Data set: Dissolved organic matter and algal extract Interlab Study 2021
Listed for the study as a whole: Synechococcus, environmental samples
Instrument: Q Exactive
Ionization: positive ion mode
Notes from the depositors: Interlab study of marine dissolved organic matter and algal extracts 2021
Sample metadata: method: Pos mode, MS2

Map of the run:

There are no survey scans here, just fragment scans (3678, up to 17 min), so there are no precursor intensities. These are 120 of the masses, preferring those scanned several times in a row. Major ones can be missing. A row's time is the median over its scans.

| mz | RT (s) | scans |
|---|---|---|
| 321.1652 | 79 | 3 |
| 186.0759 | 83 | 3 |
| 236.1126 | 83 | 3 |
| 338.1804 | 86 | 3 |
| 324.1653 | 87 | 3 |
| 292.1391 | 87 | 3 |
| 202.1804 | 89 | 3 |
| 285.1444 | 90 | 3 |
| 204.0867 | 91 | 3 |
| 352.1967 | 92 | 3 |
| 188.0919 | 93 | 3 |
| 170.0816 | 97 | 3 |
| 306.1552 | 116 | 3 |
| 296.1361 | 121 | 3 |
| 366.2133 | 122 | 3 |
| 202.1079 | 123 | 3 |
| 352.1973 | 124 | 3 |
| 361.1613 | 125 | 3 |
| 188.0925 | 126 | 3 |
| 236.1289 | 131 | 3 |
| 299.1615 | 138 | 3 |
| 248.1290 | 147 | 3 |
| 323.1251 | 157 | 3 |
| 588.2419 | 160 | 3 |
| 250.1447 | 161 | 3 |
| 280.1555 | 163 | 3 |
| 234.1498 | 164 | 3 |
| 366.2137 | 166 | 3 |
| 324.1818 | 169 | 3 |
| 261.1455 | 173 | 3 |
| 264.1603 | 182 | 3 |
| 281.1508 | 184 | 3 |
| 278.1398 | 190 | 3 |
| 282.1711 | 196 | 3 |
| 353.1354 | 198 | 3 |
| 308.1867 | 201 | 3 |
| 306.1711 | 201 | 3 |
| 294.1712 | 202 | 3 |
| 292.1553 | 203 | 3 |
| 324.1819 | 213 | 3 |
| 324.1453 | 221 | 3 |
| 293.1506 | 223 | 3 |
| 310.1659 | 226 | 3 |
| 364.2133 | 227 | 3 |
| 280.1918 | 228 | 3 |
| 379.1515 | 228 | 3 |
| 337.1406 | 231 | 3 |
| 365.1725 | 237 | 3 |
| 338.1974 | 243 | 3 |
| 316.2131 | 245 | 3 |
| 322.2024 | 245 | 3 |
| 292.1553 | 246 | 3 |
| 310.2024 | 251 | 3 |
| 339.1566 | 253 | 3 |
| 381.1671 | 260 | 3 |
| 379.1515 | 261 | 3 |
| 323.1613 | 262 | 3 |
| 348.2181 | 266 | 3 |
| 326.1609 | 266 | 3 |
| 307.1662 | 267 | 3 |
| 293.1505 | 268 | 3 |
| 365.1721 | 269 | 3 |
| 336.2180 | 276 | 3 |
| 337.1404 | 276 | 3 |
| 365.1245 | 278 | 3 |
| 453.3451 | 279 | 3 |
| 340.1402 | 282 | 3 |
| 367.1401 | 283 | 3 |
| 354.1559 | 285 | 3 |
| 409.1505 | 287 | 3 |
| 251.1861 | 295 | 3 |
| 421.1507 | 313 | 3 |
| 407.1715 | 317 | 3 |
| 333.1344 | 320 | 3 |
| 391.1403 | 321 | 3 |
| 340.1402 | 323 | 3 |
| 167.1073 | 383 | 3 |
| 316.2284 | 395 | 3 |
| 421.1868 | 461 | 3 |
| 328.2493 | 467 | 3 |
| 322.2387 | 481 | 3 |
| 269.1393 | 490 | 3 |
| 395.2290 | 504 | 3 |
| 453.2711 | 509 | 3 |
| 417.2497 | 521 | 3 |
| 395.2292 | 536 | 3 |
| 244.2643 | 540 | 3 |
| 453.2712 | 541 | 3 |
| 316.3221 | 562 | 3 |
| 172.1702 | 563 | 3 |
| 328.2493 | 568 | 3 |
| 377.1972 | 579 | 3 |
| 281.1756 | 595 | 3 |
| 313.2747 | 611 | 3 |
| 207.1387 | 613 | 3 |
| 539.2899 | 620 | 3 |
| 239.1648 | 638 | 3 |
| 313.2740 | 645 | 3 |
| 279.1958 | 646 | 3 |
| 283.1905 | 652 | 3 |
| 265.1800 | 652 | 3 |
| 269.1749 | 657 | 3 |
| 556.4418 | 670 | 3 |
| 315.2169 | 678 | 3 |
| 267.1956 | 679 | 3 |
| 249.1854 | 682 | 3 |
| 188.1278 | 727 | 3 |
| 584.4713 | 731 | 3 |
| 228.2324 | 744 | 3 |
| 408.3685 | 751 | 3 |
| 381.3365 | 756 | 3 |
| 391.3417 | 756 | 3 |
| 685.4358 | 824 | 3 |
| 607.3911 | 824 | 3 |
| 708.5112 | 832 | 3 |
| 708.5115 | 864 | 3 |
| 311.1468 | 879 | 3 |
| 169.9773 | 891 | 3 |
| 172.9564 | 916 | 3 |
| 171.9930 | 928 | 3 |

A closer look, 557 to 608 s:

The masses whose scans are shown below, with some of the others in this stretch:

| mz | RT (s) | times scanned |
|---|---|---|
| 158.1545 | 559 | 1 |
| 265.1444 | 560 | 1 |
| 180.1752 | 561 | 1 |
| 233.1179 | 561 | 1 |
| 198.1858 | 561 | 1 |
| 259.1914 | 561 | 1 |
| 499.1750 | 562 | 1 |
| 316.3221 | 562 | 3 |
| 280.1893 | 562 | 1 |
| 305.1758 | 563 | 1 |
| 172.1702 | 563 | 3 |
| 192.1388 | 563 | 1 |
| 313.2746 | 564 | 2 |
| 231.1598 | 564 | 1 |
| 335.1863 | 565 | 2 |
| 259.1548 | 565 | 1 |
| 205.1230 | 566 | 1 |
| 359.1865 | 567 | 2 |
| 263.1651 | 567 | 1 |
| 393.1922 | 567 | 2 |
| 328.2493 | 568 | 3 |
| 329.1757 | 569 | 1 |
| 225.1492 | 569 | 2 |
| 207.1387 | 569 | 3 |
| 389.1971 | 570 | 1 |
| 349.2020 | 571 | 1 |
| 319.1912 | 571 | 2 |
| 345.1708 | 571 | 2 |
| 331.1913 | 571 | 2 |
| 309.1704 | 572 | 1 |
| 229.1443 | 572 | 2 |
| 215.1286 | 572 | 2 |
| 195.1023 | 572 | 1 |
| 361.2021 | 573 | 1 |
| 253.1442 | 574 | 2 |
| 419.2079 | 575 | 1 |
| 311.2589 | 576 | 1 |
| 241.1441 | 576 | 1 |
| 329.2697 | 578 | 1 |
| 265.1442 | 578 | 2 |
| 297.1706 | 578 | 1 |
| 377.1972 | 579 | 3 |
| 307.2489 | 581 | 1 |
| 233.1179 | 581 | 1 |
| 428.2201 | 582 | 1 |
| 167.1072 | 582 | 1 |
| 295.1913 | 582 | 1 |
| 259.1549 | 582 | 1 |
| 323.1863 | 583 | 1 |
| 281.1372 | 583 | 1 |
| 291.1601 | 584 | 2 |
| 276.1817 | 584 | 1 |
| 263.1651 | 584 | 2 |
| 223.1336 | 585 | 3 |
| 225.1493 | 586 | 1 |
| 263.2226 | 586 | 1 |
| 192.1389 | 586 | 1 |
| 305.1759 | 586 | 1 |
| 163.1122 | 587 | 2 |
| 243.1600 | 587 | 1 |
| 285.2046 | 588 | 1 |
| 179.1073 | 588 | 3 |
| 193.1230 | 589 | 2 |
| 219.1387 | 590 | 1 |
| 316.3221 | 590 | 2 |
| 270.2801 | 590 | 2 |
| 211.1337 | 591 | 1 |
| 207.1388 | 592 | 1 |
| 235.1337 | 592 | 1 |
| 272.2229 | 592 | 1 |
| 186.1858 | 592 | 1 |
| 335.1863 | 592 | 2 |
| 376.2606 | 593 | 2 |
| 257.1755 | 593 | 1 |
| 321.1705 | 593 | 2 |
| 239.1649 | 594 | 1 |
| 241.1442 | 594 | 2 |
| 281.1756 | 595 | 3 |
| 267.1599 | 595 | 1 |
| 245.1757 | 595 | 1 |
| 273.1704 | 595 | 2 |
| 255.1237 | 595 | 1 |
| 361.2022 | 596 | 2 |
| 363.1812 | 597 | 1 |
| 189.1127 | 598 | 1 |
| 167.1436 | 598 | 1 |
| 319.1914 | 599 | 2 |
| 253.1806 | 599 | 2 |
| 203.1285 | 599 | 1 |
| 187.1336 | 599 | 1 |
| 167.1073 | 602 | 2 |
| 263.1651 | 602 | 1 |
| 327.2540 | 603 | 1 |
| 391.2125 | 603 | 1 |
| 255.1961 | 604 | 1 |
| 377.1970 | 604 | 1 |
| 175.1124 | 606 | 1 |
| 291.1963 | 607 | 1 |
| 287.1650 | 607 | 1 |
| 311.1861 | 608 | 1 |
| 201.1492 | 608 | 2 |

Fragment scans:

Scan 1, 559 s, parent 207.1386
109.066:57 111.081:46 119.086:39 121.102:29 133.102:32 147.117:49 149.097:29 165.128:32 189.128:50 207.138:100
The ion is C13H19O2+. Estimated probability 1.00.
Assigned peaks: 207.138 C13H19O2+ (precursor); 189.128 C13H17O+; 165.128 C11H17O+; 149.097 C10H13O+; 147.117 C11H15+; 119.086 C9H11+; 111.081 C7H11O+; 109.066 C7H9O+

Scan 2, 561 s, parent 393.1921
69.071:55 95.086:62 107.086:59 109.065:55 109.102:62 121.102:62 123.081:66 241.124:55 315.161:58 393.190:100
Best ion formula, uncertain: C21H29O7+. Estimated probability 0.59.
Assigned peaks: 393.190 C21H29O7+ (precursor); 315.161 C19H23O4+; 241.124 C16H17O2+; 109.102 C8H13+; 109.065 C7H9O+; 107.086 C8H11+; 95.086 C7H11+; 69.071 C5H9+

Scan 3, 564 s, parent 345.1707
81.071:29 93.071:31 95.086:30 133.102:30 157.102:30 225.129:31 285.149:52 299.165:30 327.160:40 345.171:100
The ion is C20H25O5+. Estimated probability 1.00.
Assigned peaks: 345.171 C20H25O5+ (precursor); 327.160 C20H23O4+; 299.165 C19H23O3+; 285.149 C18H21O3+; 225.129 C16H17O+; 157.102 C12H13+; 95.086 C7H11+; 93.071 C7H9+; 81.071 C6H9+

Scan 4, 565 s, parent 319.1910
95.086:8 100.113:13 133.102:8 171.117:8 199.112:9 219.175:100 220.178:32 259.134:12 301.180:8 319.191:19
The ion is C19H27O4+. Estimated probability 0.99.
Assigned peaks: 319.191 C19H27O4+ (precursor); 301.180 C19H25O3+; 259.134 C16H19O3+; 219.175 C15H23O+; 199.112 C14H15O+; 171.117 C13H15+; 95.086 C7H11+

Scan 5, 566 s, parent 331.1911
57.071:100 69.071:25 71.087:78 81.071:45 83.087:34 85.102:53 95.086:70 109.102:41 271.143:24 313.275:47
The ion is C20H27O4+. Estimated probability 1.00.
Assigned peaks: 109.102 C8H13+; 95.086 C7H11+; 85.102 C6H13+; 83.087 C6H11+; 81.071 C6H9+; 71.087 C5H11+; 69.071 C5H9+; 57.071 C4H9+

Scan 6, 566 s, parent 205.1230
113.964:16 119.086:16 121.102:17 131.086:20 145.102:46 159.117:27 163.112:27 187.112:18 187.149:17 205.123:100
The ion is C13H17O2+. Estimated probability 1.00.
Assigned peaks: 205.123 C13H17O2+ (precursor); 187.112 C13H15O+; 163.112 C11H15O+; 159.117 C12H15+; 145.102 C11H13+; 131.086 C10H11+; 119.086 C9H11+

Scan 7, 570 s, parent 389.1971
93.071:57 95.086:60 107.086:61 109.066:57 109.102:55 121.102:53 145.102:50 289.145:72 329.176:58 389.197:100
The ion is C22H29O6+. Estimated probability 1.00.
Assigned peaks: 389.197 C22H29O6+ (precursor); 329.176 C20H25O4+; 289.145 C17H21O4+; 145.102 C11H13+; 109.102 C8H13+; 109.066 C7H9O+; 107.086 C8H11+; 95.086 C7H11+; 93.071 C7H9+

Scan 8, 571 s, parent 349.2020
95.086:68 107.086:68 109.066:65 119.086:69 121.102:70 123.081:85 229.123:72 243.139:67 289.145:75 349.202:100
The ion is C20H29O5+. Estimated probability 1.00.
Assigned peaks: 349.202 C20H29O5+ (precursor); 289.145 C17H21O4+; 243.139 C16H19O2+; 229.123 C15H17O2+; 119.086 C9H11+; 109.066 C7H9O+; 107.086 C8H11+; 95.086 C7H11+

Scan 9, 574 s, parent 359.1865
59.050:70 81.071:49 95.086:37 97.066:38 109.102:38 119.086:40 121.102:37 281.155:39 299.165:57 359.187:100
The ion is C21H27O5+. Estimated probability 0.99.
Assigned peaks: 359.187 C21H27O5+ (precursor); 299.165 C19H23O3+; 281.155 C19H21O2+; 119.086 C9H11+; 109.102 C8H13+; 97.066 C6H9O+; 95.086 C7H11+; 81.071 C6H9+; 59.050 C3H7O+

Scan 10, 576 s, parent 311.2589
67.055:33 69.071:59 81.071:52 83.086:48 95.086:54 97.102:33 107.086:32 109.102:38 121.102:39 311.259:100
The ion is C19H35O3+. Estimated probability 1.00.
Assigned peaks: 311.259 C19H35O3+ (precursor); 109.102 C8H13+; 107.086 C8H11+; 97.102 C7H13+; 95.086 C7H11+; 83.086 C6H11+; 81.071 C6H9+; 69.071 C5H9+; 67.055 C5H7+

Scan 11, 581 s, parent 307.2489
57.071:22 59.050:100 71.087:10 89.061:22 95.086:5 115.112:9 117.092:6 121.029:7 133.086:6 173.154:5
C16H35O5+; most likely C16H34O5 as [M+H]+. No structure assigned. Estimated probability 0.98. Class: Organooxygen compounds.
Ranked candidates for C16H34O5 [M+H]+: 0.23 3-[3-[3-(3-butoxypropoxy)propoxy]propoxy]propan-1-ol, CCCCOCCCOCCCOCCCOCCCO; 0.14 CCCCOCC(C)OCC(C)OCC(C)OCC(C)O; 0.63 none of these
Assigned peaks: 173.154 C10H21O2+; 117.092 C6H13O2+; 115.112 C7H15O+; 95.086 C7H11+; 89.061 C4H9O2+; 71.087 C5H11+; 59.050 C3H7O+; 57.071 C4H9+

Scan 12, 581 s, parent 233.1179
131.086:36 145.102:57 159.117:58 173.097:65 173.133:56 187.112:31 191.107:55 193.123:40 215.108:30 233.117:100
The ion is C14H17O3+. Estimated probability 1.00.
Assigned peaks: 233.117 C14H17O3+ (precursor); 215.108 C14H15O2+; 191.107 C12H15O2+; 187.112 C13H15O+; 173.097 C12H13O+; 159.117 C12H15+; 145.102 C11H13+; 131.086 C10H11+

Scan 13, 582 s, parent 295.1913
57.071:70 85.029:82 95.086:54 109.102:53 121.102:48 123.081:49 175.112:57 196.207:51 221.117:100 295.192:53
The ion is C17H27O4+. Estimated probability 1.00.
Assigned peaks: 295.192 C17H27O4+ (precursor); 221.117 C13H17O3+; 175.112 C12H15O+; 109.102 C8H13+; 95.086 C7H11+; 85.029 C4H5O2+; 57.071 C4H9+

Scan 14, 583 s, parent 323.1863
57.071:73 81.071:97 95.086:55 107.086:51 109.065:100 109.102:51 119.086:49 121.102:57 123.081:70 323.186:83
C18H27O5+; most likely C18H26O5 as [M+H]+. No structure assigned. Estimated probability 0.83.
Assigned peaks: 323.186 C18H27O5+ (precursor); 119.086 C9H11+; 109.102 C8H13+; 109.065 C7H9O+; 107.086 C8H11+; 95.086 C7H11+; 81.071 C6H9+; 57.071 C4H9+

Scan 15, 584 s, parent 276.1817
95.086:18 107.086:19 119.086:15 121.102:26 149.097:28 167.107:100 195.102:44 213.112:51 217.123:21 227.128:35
C13H26NO5+; most likely C13H22O5 as [M+NH4]+. No structure assigned. Estimated probability 1.00.
Assigned peaks: 227.128 C12H19O4+; 213.112 C11H17O4+; 195.102 C11H15O3+; 167.107 C10H15O2+; 149.097 C10H13O+; 119.086 C9H11+; 107.086 C8H11+; 95.086 C7H11+

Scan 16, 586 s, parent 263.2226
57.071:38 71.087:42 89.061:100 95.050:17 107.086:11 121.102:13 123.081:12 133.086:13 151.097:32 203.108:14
Tentatively 2-[2-(2-octoxyethoxy)ethoxy]ethanol, CCCCCCCCOCCOCCOCCO or a related isomer (C14H30O4, [M+H]+). Estimated probability 0.51.
Ranked candidates for C14H30O4 [M+H]+: 0.37 2-[2-(2-octoxyethoxy)ethoxy]ethanol, CCCCCCCCOCCOCCOCCO; 0.63 none of these
Assigned peaks: 151.097 C6H15O4+; 107.086 C8H11+; 95.050 C6H7O+; 71.087 C5H11+; 57.071 C4H9+

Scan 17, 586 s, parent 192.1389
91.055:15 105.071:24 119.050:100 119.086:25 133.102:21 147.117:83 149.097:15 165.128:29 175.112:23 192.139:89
The ion is C12H18NO+. Estimated probability 1.00.
Assigned peaks: 192.139 C12H18NO+ (precursor); 175.112 C12H15O+; 165.128 C11H17O+; 149.097 C10H13O+; 147.117 C11H15+; 119.086 C9H11+; 119.050 C8H7O+; 105.071 C8H9+; 91.055 C7H7+

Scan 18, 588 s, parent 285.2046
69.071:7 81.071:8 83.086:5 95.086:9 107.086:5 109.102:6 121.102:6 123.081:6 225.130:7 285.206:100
Elutes with scan 16, and the two masses fit one molecule, C14H30O4, as [M+H]+ there and [M+Na]+ here. The ion is then C14H30NaO4+.
Assigned peaks: 285.206 C14H30NaO4+ (precursor); 109.102 C8H13+; 107.086 C8H11+; 95.086 C7H11+; 83.086 C6H11+; 81.071 C6H9+; 69.071 C5H9+

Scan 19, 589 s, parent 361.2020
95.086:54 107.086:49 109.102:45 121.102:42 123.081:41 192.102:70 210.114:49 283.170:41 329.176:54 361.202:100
The ion is C21H29O5+. Estimated probability 0.99.
Assigned peaks: 361.202 C21H29O5+ (precursor); 329.176 C20H25O4+; 283.170 C19H23O2+; 109.102 C8H13+; 107.086 C8H11+; 95.086 C7H11+

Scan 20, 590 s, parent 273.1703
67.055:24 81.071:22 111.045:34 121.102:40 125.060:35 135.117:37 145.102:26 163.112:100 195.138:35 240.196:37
C14H25O5+; most likely C14H24O5 as [M+H]+. No structure assigned. Estimated probability 0.93.
Assigned peaks: 195.138 C12H19O2+; 163.112 C11H15O+; 145.102 C11H13+; 135.117 C10H15+; 125.060 C7H9O2+; 111.045 C6H7O2+; 81.071 C6H9+; 67.055 C5H7+

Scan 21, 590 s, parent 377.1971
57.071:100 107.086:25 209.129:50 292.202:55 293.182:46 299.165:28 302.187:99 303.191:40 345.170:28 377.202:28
C21H29O6+; most likely C21H28O6 as [M+H]+. No structure assigned. Estimated probability 0.93.
Assigned peaks: 345.170 C20H25O5+; 299.165 C19H23O3+; 107.086 C8H11+; 57.071 C4H9+

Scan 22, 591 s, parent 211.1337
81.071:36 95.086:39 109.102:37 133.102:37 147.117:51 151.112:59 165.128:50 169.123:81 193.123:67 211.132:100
C12H19O3+; most likely C12H18O3 as [M+H]+. No structure assigned. Estimated probability 0.75.
Assigned peaks: 211.132 C12H19O3+ (precursor); 193.123 C12H17O2+; 169.123 C10H17O2+; 165.128 C11H17O+; 151.112 C10H15O+; 147.117 C11H15+; 109.102 C8H13+; 95.086 C7H11+; 81.071 C6H9+

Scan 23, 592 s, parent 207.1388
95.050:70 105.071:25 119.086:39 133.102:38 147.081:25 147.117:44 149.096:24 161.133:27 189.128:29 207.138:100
The ion is C13H19O2+. Estimated probability 1.00.
Assigned peaks: 207.138 C13H19O2+ (precursor); 189.128 C13H17O+; 161.133 C12H17+; 149.096 C10H13O+; 147.117 C11H15+; 147.081 C10H11O+; 119.086 C9H11+; 105.071 C8H9+; 95.050 C6H7O+

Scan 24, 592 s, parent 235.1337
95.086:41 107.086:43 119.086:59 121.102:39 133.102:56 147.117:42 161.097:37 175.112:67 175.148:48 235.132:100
The ion is C14H19O3+. Estimated probability 1.00.
Assigned peaks: 235.132 C14H19O3+ (precursor); 175.112 C12H15O+; 161.097 C11H13O+; 147.117 C11H15+; 119.086 C9H11+; 107.086 C8H11+; 95.086 C7H11+

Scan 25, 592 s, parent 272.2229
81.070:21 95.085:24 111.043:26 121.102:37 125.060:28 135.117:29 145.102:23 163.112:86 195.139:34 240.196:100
The ion is C15H30NO3+. Estimated probability 1.00.
Assigned peaks: 240.196 C14H26NO2+; 195.139 C12H19O2+; 145.102 C11H13+; 135.117 C10H15+; 125.060 C7H9O2+; 95.085 C7H11+; 81.070 C6H9+

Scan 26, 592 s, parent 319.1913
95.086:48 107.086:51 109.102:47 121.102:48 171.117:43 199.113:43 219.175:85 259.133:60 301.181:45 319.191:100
The ion is C19H27O4+. Estimated probability 0.99.
Assigned peaks: 319.191 C19H27O4+ (precursor); 301.181 C19H25O3+; 259.133 C16H19O3+; 219.175 C15H23O+; 199.113 C14H15O+; 171.117 C13H15+; 109.102 C8H13+; 107.086 C8H11+; 95.086 C7H11+

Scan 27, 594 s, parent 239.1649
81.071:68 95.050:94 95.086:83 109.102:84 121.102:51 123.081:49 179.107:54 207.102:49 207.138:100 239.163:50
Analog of Walleminone (C=C1CC(O)C(O)C(C)C(=O)CC2C1CC2(C)C); mass difference -14.0157, -CH2. Ion C14H23O3+, neutral C14H22O3. The scaffold is a hypothesis.
Assigned peaks: 239.163 C14H23O3+ (precursor); 179.107 C11H15O2+; 109.102 C8H13+; 95.086 C7H11+; 95.050 C6H7O+; 81.071 C6H9+

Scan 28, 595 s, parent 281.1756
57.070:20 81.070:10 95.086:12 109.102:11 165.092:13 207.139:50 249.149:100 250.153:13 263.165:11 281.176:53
Level 3: related to the [M+H]+ ion of Methyl jasmonate, CCC=CCC1C(=O)CCC1CC(=O)OC, with +C3H4O (+56.0262 Da). Formula C16H24O4, [M+H]+. The scaffold is a hypothesis.
Assigned peaks: 281.176 C16H25O4+ (precursor); 263.165 C16H23O3+; 249.149 C15H21O3+; 207.139 C13H19O2+; 165.092 C10H13O2+; 109.102 C8H13+; 95.086 C7H11+; 81.070 C6H9+; 57.070 C4H9+

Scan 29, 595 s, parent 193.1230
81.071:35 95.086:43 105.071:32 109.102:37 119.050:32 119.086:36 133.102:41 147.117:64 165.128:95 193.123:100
The ion is C12H17O2+. Estimated probability 1.00.
Assigned peaks: 193.123 C12H17O2+ (precursor); 165.128 C11H17O+; 147.117 C11H15+; 119.086 C9H11+; 119.050 C8H7O+; 109.102 C8H13+; 105.071 C8H9+; 95.086 C7H11+; 81.071 C6H9+

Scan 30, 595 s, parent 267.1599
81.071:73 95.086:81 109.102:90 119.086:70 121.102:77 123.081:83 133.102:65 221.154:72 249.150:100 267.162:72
The ion is C15H23O4+. Estimated probability 0.99.
Assigned peaks: 267.162 C15H23O4+ (precursor); 249.150 C15H21O3+; 221.154 C14H21O2+; 119.086 C9H11+; 109.102 C8H13+; 95.086 C7H11+; 81.071 C6H9+

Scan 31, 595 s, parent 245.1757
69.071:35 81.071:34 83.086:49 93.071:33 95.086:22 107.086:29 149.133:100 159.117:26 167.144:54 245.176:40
Level 3: related to the [M+H]+ ion of Dodecanedioic acid, O=C(O)CCCCCCCCCCC(=O)O, with +CH2 (+14.0157 Da). So [M+H]+ of C13H24O4. Suggests one more CH2 (methylated form or homolog). The scaffold is a hypothesis.
Assigned peaks: 245.176 C13H25O4+ (precursor); 167.144 C11H19O+; 159.117 C12H15+; 149.133 C11H17+; 107.086 C8H11+; 95.086 C7H11+; 93.071 C7H9+; 83.086 C6H11+; 81.071 C6H9+; 69.071 C5H9+

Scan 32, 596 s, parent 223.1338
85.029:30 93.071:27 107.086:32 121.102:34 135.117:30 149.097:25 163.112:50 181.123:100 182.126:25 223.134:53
The ion is C13H19O3+. Estimated probability 1.00.
Assigned peaks: 223.134 C13H19O3+ (precursor); 181.123 C11H17O2+; 163.112 C11H15O+; 149.097 C10H13O+; 135.117 C10H15+; 107.086 C8H11+; 93.071 C7H9+; 85.029 C4H5O2+

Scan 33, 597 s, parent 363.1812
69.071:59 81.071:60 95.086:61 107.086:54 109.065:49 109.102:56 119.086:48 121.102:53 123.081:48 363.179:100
C20H27O6+; most likely C20H26O6 as [M+H]+. No structure assigned. Estimated probability 0.86.
Assigned peaks: 363.179 C20H27O6+ (precursor); 119.086 C9H11+; 109.102 C8H13+; 109.065 C7H9O+; 107.086 C8H11+; 95.086 C7H11+; 81.071 C6H9+; 69.071 C5H9+

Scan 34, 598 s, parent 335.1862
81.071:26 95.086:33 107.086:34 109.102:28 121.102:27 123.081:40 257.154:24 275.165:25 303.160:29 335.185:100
The ion is C19H27O5+. Estimated probability 0.98.
Assigned peaks: 335.185 C19H27O5+ (precursor); 303.160 C18H23O4+; 275.165 C17H23O3+; 257.154 C17H21O2+; 109.102 C8H13+; 107.086 C8H11+; 95.086 C7H11+; 81.071 C6H9+

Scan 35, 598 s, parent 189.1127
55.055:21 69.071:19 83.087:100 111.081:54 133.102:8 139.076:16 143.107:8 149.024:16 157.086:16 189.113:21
The ion is C9H17O4+. Estimated probability 1.00.
Assigned peaks: 189.113 C9H17O4+ (precursor); 157.086 C8H13O3+; 143.107 C8H15O2+; 139.076 C8H11O2+; 111.081 C7H11O+; 83.087 C6H11+; 69.071 C5H9+; 55.055 C4H7+

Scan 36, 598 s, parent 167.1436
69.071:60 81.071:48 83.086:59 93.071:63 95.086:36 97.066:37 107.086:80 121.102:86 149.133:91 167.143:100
The ion is C11H19O+. Estimated probability 1.00.
Assigned peaks: 167.143 C11H19O+ (precursor); 149.133 C11H17+; 107.086 C8H11+; 97.066 C6H9O+; 95.086 C7H11+; 93.071 C7H9+; 83.086 C6H11+; 81.071 C6H9+; 69.071 C5H9+

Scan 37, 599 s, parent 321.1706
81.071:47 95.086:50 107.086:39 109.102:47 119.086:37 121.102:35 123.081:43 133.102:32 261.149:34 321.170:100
The ion is C18H25O5+. Estimated probability 0.98.
Assigned peaks: 321.170 C18H25O5+ (precursor); 261.149 C16H21O3+; 119.086 C9H11+; 109.102 C8H13+; 107.086 C8H11+; 95.086 C7H11+; 81.071 C6H9+

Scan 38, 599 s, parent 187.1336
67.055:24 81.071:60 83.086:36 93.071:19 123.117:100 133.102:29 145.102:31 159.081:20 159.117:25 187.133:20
The ion is C10H19O3+. May be an in-source fragment. Estimated probability 1.00.
Assigned peaks: 187.133 C10H19O3+ (precursor); 123.117 C9H15+; 93.071 C7H9+; 83.086 C6H11+; 81.071 C6H9+; 67.055 C5H7+

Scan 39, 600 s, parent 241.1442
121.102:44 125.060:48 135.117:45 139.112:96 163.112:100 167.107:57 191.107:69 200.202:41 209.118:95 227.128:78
The ion is C13H21O4+. Estimated probability 1.00.
Assigned peaks: 227.128 C12H19O4+; 209.118 C12H17O3+; 191.107 C12H15O2+; 167.107 C10H15O2+; 163.112 C11H15O+; 139.112 C9H15O+; 135.117 C10H15+; 125.060 C7H9O2+

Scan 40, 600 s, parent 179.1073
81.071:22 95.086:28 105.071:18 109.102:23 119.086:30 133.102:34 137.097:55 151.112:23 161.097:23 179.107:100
The ion is C11H15O2+. Estimated probability 1.00. Class: Organooxygen compounds.
Assigned peaks: 179.107 C11H15O2+ (precursor); 161.097 C11H13O+; 151.112 C10H15O+; 137.097 C9H13O+; 119.086 C9H11+; 109.102 C8H13+; 105.071 C8H9+; 95.086 C7H11+; 81.071 C6H9+

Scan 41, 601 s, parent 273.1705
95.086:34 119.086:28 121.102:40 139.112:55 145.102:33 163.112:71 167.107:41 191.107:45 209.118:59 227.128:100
C14H25O5+; most likely C14H24O5 as [M+H]+. No structure assigned. Estimated probability 0.97.
Assigned peaks: 227.128 C12H19O4+; 209.118 C12H17O3+; 191.107 C12H15O2+; 167.107 C10H15O2+; 163.112 C11H15O+; 145.102 C11H13+; 139.112 C9H15O+; 119.086 C9H11+; 95.086 C7H11+

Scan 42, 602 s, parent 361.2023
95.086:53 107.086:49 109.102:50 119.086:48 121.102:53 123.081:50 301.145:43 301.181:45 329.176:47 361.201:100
The ion is C21H29O5+. Estimated probability 1.00.
Assigned peaks: 361.201 C21H29O5+ (precursor); 329.176 C20H25O4+; 301.181 C19H25O3+; 301.145 C18H21O4+; 119.086 C9H11+; 109.102 C8H13+; 107.086 C8H11+; 95.086 C7H11+

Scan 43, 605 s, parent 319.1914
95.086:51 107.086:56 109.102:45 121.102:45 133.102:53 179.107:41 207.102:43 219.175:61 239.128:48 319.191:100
The ion is C19H27O4+. Estimated probability 0.99.
Assigned peaks: 319.191 C19H27O4+ (precursor); 239.128 C13H19O4+; 219.175 C15H23O+; 207.102 C12H15O3+; 179.107 C11H15O2+; 109.102 C8H13+; 107.086 C8H11+; 95.086 C7H11+

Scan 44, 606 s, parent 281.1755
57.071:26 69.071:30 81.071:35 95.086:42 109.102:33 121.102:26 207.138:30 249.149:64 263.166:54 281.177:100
The ion is C16H25O4+. Estimated probability 1.00.
Assigned peaks: 281.177 C16H25O4+ (precursor); 263.166 C16H23O3+; 249.149 C15H21O3+; 207.138 C13H19O2+; 109.102 C8H13+; 95.086 C7H11+; 81.071 C6H9+; 69.071 C5H9+; 57.071 C4H9+

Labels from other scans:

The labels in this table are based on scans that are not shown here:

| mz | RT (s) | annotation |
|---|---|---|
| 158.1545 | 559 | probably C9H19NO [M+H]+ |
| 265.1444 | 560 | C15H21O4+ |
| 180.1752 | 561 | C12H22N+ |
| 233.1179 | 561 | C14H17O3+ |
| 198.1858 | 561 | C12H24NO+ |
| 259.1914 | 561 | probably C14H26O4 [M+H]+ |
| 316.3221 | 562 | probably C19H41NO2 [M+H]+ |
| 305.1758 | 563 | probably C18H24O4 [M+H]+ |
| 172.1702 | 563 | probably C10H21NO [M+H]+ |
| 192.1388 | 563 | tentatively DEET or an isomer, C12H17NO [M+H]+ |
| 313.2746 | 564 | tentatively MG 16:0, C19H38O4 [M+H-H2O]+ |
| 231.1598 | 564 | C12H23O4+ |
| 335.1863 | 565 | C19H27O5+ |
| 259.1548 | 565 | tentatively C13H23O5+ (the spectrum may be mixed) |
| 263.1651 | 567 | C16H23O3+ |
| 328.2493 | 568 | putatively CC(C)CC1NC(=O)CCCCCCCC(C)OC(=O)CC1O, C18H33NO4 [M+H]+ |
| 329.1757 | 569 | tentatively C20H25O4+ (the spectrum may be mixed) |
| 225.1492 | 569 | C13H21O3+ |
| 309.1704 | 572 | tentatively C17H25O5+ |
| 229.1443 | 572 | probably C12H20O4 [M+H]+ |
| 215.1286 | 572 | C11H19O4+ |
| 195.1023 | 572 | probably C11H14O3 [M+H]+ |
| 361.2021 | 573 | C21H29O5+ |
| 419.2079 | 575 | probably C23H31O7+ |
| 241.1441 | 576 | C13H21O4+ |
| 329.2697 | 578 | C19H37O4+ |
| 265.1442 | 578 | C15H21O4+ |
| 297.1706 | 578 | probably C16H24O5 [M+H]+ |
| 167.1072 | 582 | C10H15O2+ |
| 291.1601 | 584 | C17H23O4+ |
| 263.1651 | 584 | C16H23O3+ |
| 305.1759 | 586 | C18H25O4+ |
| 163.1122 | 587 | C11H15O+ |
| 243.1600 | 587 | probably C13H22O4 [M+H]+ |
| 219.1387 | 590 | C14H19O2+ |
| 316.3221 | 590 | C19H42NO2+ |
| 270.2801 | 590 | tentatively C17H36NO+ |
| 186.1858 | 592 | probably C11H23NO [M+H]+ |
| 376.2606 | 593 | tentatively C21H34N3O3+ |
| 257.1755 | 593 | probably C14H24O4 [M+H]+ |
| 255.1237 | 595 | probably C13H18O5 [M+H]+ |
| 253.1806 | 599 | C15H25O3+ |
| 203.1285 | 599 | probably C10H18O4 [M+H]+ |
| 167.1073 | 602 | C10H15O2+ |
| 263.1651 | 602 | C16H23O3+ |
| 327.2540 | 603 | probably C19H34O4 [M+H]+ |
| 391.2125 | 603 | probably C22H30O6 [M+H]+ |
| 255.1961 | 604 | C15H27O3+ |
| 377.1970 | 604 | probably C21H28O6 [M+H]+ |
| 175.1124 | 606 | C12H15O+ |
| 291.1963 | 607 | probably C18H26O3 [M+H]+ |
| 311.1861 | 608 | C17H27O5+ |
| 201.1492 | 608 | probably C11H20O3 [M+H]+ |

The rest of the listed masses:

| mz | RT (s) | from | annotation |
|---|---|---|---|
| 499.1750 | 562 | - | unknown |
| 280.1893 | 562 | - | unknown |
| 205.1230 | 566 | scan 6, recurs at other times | C13H17O2+ (perhaps background, or a peak's tail) |
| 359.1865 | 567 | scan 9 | C21H27O5+ |
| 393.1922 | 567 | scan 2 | tentatively C21H29O7+ |
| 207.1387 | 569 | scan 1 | C13H19O2+ |
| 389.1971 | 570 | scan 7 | C22H29O6+ |
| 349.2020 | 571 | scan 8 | C20H29O5+ |
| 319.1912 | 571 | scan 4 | C19H27O4+ |
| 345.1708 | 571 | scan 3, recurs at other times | C20H25O5+ (perhaps background, or a peak's tail) |
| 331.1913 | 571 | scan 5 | C20H27O4+ |
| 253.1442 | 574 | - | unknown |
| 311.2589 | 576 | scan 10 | C19H35O3+ |
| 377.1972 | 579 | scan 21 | probably C21H28O6 [M+H]+ |
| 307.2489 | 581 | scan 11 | probably C16H34O5 [M+H]+ |
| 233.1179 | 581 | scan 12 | C14H17O3+ |
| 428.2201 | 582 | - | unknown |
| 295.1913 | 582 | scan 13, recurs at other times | C17H27O4+ (perhaps background, or a peak's tail) |
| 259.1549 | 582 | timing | probably [M+H]+ of the molecule that gives 276.1817 (C13H22O5) |
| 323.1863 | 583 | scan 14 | probably C18H26O5 [M+H]+ |
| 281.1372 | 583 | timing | probably [M+Na]+ of the molecule that gives 276.1817 (C13H22O5) |
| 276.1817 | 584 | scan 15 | probably C13H22O5 [M+NH4]+ |
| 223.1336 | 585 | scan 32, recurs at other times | C13H19O3+ (perhaps background, or a peak's tail) |
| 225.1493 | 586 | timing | probably [M+H-H2O]+ of the molecule that gives 243.1600 (C13H22O4) |
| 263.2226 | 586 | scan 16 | tentatively 2-[2-(2-octoxyethoxy)ethoxy]ethanol or an isomer, C14H30O4 [M+H]+, usually a lab contaminant |
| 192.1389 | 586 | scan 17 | C12H18NO+ |
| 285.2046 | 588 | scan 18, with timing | probably [M+Na]+ of the molecule that gives 263.2226 (tentatively 2-[2-(2-octoxyethoxy)ethoxy]ethanol or an isomer), usually a lab contaminant |
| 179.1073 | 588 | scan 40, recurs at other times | C11H15O2+ (perhaps background, or a peak's tail) |
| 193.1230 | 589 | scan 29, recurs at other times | C12H17O2+ (perhaps background, or a peak's tail) |
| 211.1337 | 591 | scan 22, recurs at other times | probably C12H18O3 [M+H]+ (perhaps background, or a peak's tail) |
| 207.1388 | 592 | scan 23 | C13H19O2+ |
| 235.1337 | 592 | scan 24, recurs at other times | C14H19O3+ (perhaps background, or a peak's tail) |
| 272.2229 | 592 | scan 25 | C15H30NO3+ |
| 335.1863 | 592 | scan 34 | C19H27O5+ |
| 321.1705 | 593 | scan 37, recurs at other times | C18H25O5+ (perhaps background, or a peak's tail) |
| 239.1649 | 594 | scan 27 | C14H23O3+ |
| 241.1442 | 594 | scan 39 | C13H21O4+ |
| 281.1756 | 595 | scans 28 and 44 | probably C16H24O4 [M+H]+ |
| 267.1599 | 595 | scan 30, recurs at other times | C15H23O4+ (perhaps background, or a peak's tail) |
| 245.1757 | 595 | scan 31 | probably C13H24O4 [M+H]+ |
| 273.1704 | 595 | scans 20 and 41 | probably C14H24O5 [M+H]+ |
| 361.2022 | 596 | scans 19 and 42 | C21H29O5+ |
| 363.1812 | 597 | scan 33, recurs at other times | probably C20H26O6 [M+H]+ (perhaps background, or a peak's tail) |
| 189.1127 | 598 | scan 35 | C9H17O4+ |
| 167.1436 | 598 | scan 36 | C11H19O+ |
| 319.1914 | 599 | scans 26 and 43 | C19H27O4+ |
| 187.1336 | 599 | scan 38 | C10H19O3+ |
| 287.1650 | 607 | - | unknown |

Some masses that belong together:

- At 584 s, 3 masses probably come from one molecule, C13H22O5: 276.1817 [M+NH4]+, 259.1549 [M+H]+ and 281.1372 [M+Na]+.
- At 586 s, 2 masses probably come from one molecule, tentatively 2-[2-(2-octoxyethoxy)ethoxy]ethanol or an isomer (C14H30O4), usually a lab contaminant: 263.2226 [M+H]+ and 285.2046 [M+Na]+.
- At 587 s, 2 masses probably come from one molecule, C13H22O4: 243.1600 [M+H]+ and 225.1493 [M+H-H2O]+.